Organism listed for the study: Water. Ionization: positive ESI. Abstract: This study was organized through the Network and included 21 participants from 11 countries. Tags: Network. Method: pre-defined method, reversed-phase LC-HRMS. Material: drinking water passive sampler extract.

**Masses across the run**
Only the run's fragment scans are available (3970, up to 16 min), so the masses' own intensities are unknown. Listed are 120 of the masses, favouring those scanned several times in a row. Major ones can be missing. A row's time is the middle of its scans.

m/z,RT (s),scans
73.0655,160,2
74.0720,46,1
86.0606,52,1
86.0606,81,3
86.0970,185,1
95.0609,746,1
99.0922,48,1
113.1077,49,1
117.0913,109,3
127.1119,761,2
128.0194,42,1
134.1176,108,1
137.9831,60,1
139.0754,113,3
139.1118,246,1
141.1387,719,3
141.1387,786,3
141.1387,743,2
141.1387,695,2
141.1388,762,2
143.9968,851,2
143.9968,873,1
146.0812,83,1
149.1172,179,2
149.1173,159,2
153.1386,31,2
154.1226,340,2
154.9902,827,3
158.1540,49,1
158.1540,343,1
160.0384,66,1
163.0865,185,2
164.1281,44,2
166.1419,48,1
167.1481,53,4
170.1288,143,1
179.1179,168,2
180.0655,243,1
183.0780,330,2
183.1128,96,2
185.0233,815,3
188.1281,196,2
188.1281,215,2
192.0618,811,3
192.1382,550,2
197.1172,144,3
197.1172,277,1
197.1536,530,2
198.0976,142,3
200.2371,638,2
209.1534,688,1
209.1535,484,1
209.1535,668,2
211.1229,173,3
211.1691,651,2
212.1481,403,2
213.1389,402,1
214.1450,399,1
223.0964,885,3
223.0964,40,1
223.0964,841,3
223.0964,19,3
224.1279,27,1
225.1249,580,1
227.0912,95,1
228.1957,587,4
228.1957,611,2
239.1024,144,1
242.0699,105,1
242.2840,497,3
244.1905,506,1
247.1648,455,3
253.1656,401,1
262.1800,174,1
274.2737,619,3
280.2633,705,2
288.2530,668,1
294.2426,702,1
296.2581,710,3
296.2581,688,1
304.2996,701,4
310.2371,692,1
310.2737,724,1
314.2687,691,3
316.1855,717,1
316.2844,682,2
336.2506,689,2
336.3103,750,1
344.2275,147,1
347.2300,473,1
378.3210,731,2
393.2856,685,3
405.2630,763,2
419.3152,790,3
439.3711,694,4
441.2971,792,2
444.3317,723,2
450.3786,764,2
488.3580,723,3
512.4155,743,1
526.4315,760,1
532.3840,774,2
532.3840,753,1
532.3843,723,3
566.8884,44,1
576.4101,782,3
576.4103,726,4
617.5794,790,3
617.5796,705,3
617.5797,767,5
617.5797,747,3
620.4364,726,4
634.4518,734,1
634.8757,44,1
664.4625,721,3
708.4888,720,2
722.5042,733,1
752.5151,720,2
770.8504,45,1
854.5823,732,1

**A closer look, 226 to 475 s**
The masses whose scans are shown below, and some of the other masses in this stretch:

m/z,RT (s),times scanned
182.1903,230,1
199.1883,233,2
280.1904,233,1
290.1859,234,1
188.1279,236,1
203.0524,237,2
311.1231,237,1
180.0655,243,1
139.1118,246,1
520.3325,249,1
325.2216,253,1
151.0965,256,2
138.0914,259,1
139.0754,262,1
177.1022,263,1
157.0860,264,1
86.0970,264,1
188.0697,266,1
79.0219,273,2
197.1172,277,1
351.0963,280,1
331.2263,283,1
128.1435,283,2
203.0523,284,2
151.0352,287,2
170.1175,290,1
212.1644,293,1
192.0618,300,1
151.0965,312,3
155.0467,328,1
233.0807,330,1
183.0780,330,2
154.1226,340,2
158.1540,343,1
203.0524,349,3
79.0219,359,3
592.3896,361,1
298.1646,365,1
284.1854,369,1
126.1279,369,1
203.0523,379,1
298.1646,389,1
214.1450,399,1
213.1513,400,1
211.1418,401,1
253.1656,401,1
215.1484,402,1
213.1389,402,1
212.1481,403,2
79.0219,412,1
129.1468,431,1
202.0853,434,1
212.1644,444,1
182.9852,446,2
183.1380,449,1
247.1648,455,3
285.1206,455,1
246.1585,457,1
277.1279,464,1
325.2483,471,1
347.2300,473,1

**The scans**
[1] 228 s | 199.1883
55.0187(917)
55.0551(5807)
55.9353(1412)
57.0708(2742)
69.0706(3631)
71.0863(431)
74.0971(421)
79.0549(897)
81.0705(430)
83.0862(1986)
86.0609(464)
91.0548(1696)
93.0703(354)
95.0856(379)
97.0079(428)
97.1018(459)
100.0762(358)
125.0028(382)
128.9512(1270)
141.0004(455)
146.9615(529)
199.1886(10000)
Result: Composition C12H24NO+; not identified further. What was isolated is the M+1 isotope of that ion. Estimated probability 0.98.

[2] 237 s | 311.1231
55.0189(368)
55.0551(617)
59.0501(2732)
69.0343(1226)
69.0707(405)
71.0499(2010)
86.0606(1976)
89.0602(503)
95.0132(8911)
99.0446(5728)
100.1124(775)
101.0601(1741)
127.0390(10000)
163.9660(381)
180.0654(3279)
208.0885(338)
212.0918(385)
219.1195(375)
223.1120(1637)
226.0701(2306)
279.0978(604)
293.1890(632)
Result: Best ion formula, uncertain: C14H19N2O6+. Estimated probability 0.61.
Annotated peaks:
- 55.0551 C4H7+
- 59.0501 C3H7O+
- 69.0343 C4H5O+
- 69.0707 C5H9+
- 71.0499 C4H7O+
- 86.0606 C4H8NO+
- 89.0602 C4H9O2+
- 95.0132 C5H3O2+
- 99.0446 C5H7O2+
- 100.1124 C6H14N+
- 101.0601 C5H9O2+
- 127.0390 C6H7O3+
- 180.0654 C9H10NO3+
- 279.0978 C13H15N2O5+ (CH4O lost)

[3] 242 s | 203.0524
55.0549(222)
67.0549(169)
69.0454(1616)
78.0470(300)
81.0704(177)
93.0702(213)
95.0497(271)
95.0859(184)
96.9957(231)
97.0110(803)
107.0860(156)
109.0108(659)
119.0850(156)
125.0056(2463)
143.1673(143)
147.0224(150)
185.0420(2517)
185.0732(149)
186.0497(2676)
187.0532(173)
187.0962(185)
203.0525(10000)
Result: [M+H]+ of C12H10OS; best candidate, uncertain: Diphenylsulfoxide, [O-][S+](c1ccccc1)c1ccccc1. Estimated probability 0.58.
Chance of each structure for C12H10OS [M+H]+:
- Diphenylsulfoxide, [O-][S+](c1ccccc1)c1ccccc1, p=0.58
- other, p=0.42
Annotated peaks:
- 55.0549 C4H7+
- 67.0549 C5H7+
- 78.0470 C6H6+•
- 95.0497 C6H7O+
- 97.0110 C5H5S+
- 109.0108 C6H5S+ (C6H6O lost)
- 125.0056 C6H5OS+ (C6H6 lost)
- 185.0420 C12H9S+ (H2O lost)
- 186.0497 C12H10S+•
- 203.0525 precursor

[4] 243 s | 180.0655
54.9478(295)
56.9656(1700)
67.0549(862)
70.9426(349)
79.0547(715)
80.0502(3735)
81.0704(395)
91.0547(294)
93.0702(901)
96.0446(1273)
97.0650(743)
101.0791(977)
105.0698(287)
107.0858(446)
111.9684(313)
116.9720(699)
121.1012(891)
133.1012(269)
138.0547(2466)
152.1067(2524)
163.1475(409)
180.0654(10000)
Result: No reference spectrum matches. No formula scored well. Losses from the precursor: C2H2O to 138.0547. Small ions: 105.0698 C8H9+, 97.0650 C6H9O+, 96.0446 C5H6NO+, 93.0702 C7H9+, 91.0547 C7H7+, 81.0704 C6H9+, 79.0547 C6H7+.

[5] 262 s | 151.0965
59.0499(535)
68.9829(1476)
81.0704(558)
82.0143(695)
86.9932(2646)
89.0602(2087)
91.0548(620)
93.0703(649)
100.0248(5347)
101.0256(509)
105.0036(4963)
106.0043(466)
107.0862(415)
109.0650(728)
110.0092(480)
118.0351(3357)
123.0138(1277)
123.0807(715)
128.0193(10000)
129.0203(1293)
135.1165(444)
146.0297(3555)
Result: Composition C6H15O4+; not identified further. Some main peaks are unassigned, so the spectrum may be mixed.

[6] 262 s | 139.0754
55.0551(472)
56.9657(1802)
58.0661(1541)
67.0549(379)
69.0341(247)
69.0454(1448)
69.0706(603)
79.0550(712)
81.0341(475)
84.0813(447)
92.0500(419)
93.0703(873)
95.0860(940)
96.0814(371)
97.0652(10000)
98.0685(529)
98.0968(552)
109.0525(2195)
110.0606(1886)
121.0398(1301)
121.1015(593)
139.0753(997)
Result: Likely formula C8H10O2 ([M+H]+, ion C8H11O2+).

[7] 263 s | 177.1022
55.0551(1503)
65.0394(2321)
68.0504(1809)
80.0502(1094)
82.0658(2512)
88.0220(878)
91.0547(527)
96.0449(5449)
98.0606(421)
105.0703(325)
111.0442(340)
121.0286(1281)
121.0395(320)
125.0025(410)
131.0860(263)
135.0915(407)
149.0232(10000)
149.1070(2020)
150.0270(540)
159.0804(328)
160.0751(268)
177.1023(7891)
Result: Best ion formula, uncertain: C10H13N2O+. Estimated probability 0.70.
Annotated peaks:
- 55.0551 C4H7+
- 65.0394 C5H5+
- 68.0504 C4H6N+
- 80.0502 C5H6N+ (C5H7NO lost)
- 82.0658 C5H8N+ (C5H5NO lost)
- 91.0547 C7H7+ (C3H6N2O lost)
- 96.0449 C5H6NO+ (C5H7N lost)
- 98.0606 C5H8NO+ (C5H5N lost)
- 135.0915 C8H11N2+ (C2H2O lost)
- 149.1070 C9H13N2+ (CO lost)
- 177.1023 precursor

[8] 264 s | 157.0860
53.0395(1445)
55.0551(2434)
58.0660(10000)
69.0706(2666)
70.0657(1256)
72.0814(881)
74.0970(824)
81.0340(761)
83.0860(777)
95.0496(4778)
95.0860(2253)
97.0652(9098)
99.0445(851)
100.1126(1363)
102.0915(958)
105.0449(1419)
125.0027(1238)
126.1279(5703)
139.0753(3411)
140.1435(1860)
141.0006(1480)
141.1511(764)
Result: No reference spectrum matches. No formula scored well. Losses from the precursor: H2O to 139.0753, C2H4O2 to 97.0652. Small ions: 99.0445 C5H7O2+, 97.0652 C6H9O+, 95.0860 C7H11+, 95.0496 C6H7O+, 83.0860 C6H11+, 81.0340 C5H5O+.

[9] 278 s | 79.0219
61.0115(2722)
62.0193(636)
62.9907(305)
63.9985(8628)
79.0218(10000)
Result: Best ion formula, uncertain: C2H7OS+. Estimated probability 0.90.
Chance of each structure for C2H6OS [M+H]+:
- Dimethyl sulfoxide, C[S+](C)[O-], p=0.31
- 2-Mercaptoethanol, OCCS, p=0.04
- other, p=0.65
Annotated peaks:
- 61.0115 C2H5S+ (H2O lost)
- 79.0218 precursor

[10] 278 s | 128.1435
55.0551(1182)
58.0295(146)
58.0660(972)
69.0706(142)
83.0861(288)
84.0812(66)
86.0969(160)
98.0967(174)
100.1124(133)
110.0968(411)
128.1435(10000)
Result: Likely formula C8H17N ([M+H]+, ion C8H18N+). Estimated probability 0.85.
Chance of each structure for C8H17N [M+H]+:
- N-ethylhex-2-en-1-amine, CCCC=CCNCC, p=0.21
- N-Ethyl-hexahydro-1H-azepine, CCN1CCCCCC1, p=0.05
- N-Ethylcyclohexylamine, CCNC1CCCCC1, p=0.03
- other, p=0.71
Annotated peaks:
- 55.0551 C4H7+ (C4H11N lost)
- 58.0660 C3H8N+ (C5H10 lost)
- 69.0706 C5H9+ (C3H9N lost)
- 83.0861 C6H11+ (C2H7N lost)
- 84.0812 C5H10N+ (C3H8 lost)
- 86.0969 C5H12N+ (C3H6 lost)
- 98.0967 C6H12N+ (C2H6 lost)
- 100.1124 C6H14N+ (C2H4 lost)
- 128.1435 precursor

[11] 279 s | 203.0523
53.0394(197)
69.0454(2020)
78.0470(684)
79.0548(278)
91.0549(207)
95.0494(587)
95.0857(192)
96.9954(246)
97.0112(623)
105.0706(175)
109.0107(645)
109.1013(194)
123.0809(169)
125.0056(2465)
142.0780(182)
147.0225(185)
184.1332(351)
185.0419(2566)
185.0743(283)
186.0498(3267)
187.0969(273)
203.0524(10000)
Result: [M+H]+ of C12H10OS; best candidate, uncertain: Diphenylsulfoxide, [O-][S+](c1ccccc1)c1ccccc1. Estimated probability 0.58.
Chance of each structure for C12H10OS [M+H]+:
- Diphenylsulfoxide, [O-][S+](c1ccccc1)c1ccccc1, p=0.58
- other, p=0.42
Annotated peaks:
- 53.0394 C4H5+
- 78.0470 C6H6+•
- 79.0548 C6H7+
- 91.0549 C7H7+
- 95.0494 C6H7O+
- 97.0112 C5H5S+
- 105.0706 C8H9+ (C4H2OS lost)
- 109.0107 C6H5S+ (C6H6O lost)
- 125.0056 C6H5OS+ (C6H6 lost)
- 185.0419 C12H9S+ (H2O lost)
- 186.0498 C12H10S+•
- 203.0524 precursor

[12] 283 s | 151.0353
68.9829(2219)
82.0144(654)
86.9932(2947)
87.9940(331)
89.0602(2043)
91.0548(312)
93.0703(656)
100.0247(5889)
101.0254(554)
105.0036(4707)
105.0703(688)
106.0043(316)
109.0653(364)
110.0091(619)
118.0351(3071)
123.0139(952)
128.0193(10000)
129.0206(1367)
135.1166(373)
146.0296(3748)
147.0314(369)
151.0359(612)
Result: Likely magnesium adduct ion: MgC5H7N2O2+. Estimated probability 0.79.

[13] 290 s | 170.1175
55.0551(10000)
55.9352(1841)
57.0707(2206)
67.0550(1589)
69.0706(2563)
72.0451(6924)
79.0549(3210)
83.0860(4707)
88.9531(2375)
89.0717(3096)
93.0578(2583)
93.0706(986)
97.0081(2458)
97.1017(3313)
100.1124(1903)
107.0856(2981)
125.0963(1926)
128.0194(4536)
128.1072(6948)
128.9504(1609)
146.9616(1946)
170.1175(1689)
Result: Likely formula C9H15NO2 ([M+H]+, ion C9H16NO2+). Estimated probability 0.75.
Annotated peaks:
- 55.0551 C4H7+
- 57.0707 C4H9+
- 67.0550 C5H7+
- 69.0706 C5H9+
- 72.0451 C3H6NO+ (C6H10O lost)
- 79.0549 C6H7+ (C3H9NO2 lost)
- 83.0860 C6H11+ (C3H5NO2 lost)
- 93.0578 C6H7N+•
- 93.0706 C7H9+ (C2H7NO2 lost)
- 97.1017 C7H13+ (C2H3NO2 lost)
- 100.1124 C6H14N+ (C3H2O2 lost)
- 107.0856 C8H11+ (CH5NO2 lost)
- 125.0963 C8H13O+ (CH3NO lost)
- 128.1072 C7H14NO+ (C2H2O lost)
- 170.1175 precursor

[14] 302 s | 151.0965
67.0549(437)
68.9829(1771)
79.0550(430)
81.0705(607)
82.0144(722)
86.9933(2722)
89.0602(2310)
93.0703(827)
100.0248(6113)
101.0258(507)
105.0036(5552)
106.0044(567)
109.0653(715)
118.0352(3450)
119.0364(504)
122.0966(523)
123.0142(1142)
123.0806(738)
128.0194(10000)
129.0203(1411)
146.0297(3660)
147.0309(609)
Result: Best ion formula, uncertain: C6H15O4+. Some main peaks are unassigned, so the spectrum may be mixed.

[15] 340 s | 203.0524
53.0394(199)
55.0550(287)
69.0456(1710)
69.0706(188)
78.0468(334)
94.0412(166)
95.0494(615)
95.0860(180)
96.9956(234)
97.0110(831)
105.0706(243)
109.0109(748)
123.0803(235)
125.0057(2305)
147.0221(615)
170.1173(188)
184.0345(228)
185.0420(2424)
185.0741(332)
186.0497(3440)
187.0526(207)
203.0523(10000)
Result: [M+H]+ of C12H10OS; best candidate, uncertain: Diphenylsulfoxide, [O-][S+](c1ccccc1)c1ccccc1. Estimated probability 0.58.
Chance of each structure for C12H10OS [M+H]+:
- Diphenylsulfoxide, [O-][S+](c1ccccc1)c1ccccc1, p=0.58
- other, p=0.42
Annotated peaks:
- 53.0394 C4H5+
- 55.0550 C4H7+
- 95.0494 C6H7O+
- 97.0110 C5H5S+
- 105.0706 C8H9+ (C4H2OS lost)
- 109.0109 C6H5S+ (C6H6O lost)
- 125.0057 C6H5OS+ (C6H6 lost)
- 185.0420 C12H9S+ (H2O lost)
- 186.0497 C12H10S+•
- 203.0523 precursor

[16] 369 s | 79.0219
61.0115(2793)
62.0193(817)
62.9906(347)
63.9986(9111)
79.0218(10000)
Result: Best ion formula, uncertain: C2H7OS+. Estimated probability 0.90.
Chance of each structure for C2H6OS [M+H]+:
- Dimethyl sulfoxide, C[S+](C)[O-], p=0.31
- 2-Mercaptoethanol, OCCS, p=0.04
- other, p=0.65
Annotated peaks:
- 61.0115 C2H5S+ (H2O lost)
- 79.0218 precursor

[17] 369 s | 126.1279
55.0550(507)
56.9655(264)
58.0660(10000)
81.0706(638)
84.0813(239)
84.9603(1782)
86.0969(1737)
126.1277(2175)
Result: Best ion formula, uncertain: C8H16N+. Estimated probability 0.68.
Annotated peaks:
- 55.0550 C4H7+ (C4H9N lost)
- 58.0660 C3H8N+ (C5H8 lost)
- 81.0706 C6H9+ (C2H7N lost)
- 86.0969 C5H12N+ (C3H4 lost)
- 126.1277 precursor

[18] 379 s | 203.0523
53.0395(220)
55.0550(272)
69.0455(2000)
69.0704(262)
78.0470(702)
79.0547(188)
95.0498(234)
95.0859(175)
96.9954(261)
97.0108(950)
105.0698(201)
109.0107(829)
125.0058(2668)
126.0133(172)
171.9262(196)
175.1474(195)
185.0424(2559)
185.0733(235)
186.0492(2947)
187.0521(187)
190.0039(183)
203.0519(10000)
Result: [M+H]+ of C12H10OS; best candidate, uncertain: Diphenylsulfoxide, [O-][S+](c1ccccc1)c1ccccc1. Estimated probability 0.58. Class: Benzene and substituted derivatives.
Chance of each structure for C12H10OS [M+H]+:
- Diphenylsulfoxide, [O-][S+](c1ccccc1)c1ccccc1, p=0.58
- other, p=0.42
Annotated peaks:
- 53.0395 C4H5+
- 55.0550 C4H7+
- 78.0470 C6H6+•
- 79.0547 C6H7+
- 95.0498 C6H7O+
- 97.0108 C5H5S+
- 105.0698 C8H9+ (C4H2OS lost)
- 109.0107 C6H5S+ (C6H6O lost)
- 125.0058 C6H5OS+ (C6H6 lost)
- 185.0424 C12H9S+ (H2O lost)
- 186.0492 C12H10S+•
- 203.0519 precursor

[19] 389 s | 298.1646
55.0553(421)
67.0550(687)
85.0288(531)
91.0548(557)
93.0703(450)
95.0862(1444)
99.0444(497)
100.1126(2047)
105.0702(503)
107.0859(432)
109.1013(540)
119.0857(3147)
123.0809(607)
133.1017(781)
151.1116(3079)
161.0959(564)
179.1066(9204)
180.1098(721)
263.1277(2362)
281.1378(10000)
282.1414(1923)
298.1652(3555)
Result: Composition C15H24NO5+; not identified further. Estimated probability 1.00.
Annotated peaks:
- 55.0553 C4H7+
- 67.0550 C5H7+
- 85.0288 C4H5O2+
- 91.0548 C7H7+
- 93.0703 C7H9+
- 95.0862 C7H11+
- 99.0444 C5H7O2+
- 105.0702 C8H9+
- 107.0859 C8H11+
- 109.1013 C8H13+
- 119.0857 C9H11+
- 123.0809 C8H11O+
- 133.1017 C10H13+
- 151.1116 C10H15O+
- 161.0959 C11H13O+
- 179.1066 C11H15O2+
- 263.1277 C15H19O4+ (H2O + NH3 lost)
- 298.1652 precursor

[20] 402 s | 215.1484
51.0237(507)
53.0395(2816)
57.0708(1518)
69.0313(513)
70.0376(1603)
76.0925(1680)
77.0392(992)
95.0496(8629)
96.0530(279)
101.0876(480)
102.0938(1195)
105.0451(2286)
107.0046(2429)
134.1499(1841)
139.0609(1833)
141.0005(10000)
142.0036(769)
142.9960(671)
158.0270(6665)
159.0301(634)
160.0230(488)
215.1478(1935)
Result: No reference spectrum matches. No formula scored well.

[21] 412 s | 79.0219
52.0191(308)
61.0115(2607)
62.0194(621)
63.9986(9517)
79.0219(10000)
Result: Best ion formula, uncertain: C2H7OS+. Estimated probability 0.90.
Chance of each structure for C2H6OS [M+H]+:
- Dimethyl sulfoxide, C[S+](C)[O-], p=0.31
- 2-Mercaptoethanol, OCCS, p=0.04
- other, p=0.65
Annotated peaks:
- 61.0115 C2H5S+ (H2O lost)
- 79.0219 precursor

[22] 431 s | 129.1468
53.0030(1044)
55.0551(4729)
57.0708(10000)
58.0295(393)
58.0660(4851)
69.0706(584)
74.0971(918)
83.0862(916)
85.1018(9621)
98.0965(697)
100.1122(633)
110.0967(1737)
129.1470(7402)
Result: Best ion formula, uncertain: C8H18N+. What was isolated is the M+1 isotope of that ion. Estimated probability 0.65.

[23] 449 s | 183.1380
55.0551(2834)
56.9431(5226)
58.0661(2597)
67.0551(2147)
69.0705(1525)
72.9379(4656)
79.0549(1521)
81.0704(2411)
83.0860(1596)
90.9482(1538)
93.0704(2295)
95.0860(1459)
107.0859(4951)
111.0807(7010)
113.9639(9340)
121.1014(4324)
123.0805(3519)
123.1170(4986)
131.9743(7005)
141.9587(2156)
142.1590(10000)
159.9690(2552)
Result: Likely formula C11H18O2 ([M+H]+, ion C11H19O2+).

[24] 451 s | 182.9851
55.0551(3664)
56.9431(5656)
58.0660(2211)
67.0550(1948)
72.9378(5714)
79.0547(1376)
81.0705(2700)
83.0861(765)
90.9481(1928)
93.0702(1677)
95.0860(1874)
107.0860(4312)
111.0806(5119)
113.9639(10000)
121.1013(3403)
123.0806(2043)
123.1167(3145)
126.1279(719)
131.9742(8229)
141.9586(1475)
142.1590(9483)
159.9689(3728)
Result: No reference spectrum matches. No formula scored well.

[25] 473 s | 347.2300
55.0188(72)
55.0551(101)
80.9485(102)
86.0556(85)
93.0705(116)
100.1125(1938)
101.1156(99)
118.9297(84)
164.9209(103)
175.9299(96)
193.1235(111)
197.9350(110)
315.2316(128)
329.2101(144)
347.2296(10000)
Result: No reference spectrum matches. No formula scored well. Small ions: 100.1125 C6H14N+, 93.0705 C7H9+.

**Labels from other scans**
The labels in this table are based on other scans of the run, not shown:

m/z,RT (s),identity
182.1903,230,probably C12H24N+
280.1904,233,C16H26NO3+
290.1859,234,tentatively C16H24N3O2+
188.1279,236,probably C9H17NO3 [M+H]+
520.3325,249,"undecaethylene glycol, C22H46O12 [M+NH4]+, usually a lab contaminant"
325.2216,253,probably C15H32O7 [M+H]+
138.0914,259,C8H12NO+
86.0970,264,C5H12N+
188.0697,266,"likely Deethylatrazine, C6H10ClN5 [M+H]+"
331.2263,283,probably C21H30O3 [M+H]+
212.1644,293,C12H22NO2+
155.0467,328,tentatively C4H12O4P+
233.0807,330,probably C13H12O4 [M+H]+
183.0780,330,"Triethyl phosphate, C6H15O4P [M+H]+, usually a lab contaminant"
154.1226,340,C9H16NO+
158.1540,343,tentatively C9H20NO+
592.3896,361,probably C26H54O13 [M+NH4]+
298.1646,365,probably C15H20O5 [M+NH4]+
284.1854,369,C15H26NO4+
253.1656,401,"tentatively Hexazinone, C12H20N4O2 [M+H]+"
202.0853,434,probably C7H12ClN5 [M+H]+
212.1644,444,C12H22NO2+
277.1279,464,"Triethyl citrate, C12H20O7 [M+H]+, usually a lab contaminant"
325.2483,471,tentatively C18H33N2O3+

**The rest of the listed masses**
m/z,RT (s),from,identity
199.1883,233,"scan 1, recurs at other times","perhaps an isotope peak of C12H24NO+ (perhaps background, or a peak's tail)"
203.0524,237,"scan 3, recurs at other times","tentatively Diphenylsulfoxide, C12H10OS [M+H]+, usually a lab contaminant (perhaps background, or a peak's tail)"
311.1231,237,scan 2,tentatively C14H19N2O6+
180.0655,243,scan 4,unlabelled
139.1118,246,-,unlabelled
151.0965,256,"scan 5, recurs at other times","probably C6H15O4+ (the spectrum may be mixed) (perhaps background, or a peak's tail)"
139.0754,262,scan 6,probably C8H10O2 [M+H]+
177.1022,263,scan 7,tentatively C10H13N2O+
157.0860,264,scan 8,unlabelled
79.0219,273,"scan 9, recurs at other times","tentatively C2H7OS+ (perhaps background, or a peak's tail)"
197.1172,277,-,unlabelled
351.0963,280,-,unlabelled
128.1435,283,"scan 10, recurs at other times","probably C8H17N [M+H]+ (perhaps background, or a peak's tail)"
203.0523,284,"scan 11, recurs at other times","tentatively Diphenylsulfoxide, C12H10OS [M+H]+, usually a lab contaminant (perhaps background, or a peak's tail)"
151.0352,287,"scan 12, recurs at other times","probably a magnesium adduct ion (perhaps background, or a peak's tail)"
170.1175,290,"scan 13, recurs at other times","probably C9H15NO2 [M+H]+ (perhaps background, or a peak's tail)"
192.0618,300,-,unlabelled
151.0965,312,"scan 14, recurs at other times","tentatively C6H15O4+ (the spectrum may be mixed) (perhaps background, or a peak's tail)"
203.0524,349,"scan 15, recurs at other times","tentatively Diphenylsulfoxide, C12H10OS [M+H]+, usually a lab contaminant (perhaps background, or a peak's tail)"
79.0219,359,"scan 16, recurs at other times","tentatively C2H7OS+ (perhaps background, or a peak's tail)"
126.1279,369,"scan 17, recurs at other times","tentatively C8H16N+ (perhaps background, or a peak's tail)"
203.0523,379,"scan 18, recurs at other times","tentatively Diphenylsulfoxide, C12H10OS [M+H]+, usually a lab contaminant (perhaps background, or a peak's tail)"
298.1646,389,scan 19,C15H24NO5+
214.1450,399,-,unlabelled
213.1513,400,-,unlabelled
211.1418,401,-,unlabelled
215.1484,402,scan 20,unlabelled
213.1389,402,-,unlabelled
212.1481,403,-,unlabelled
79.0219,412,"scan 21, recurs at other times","tentatively C2H7OS+ (perhaps background, or a peak's tail)"
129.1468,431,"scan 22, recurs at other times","perhaps an isotope peak of C8H18N+ (perhaps background, or a peak's tail)"
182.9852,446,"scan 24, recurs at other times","unlabelled (perhaps background, or a peak's tail)"
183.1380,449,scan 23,probably C11H18O2 [M+H]+
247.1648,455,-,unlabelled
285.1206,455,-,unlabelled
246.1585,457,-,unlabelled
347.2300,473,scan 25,unlabelled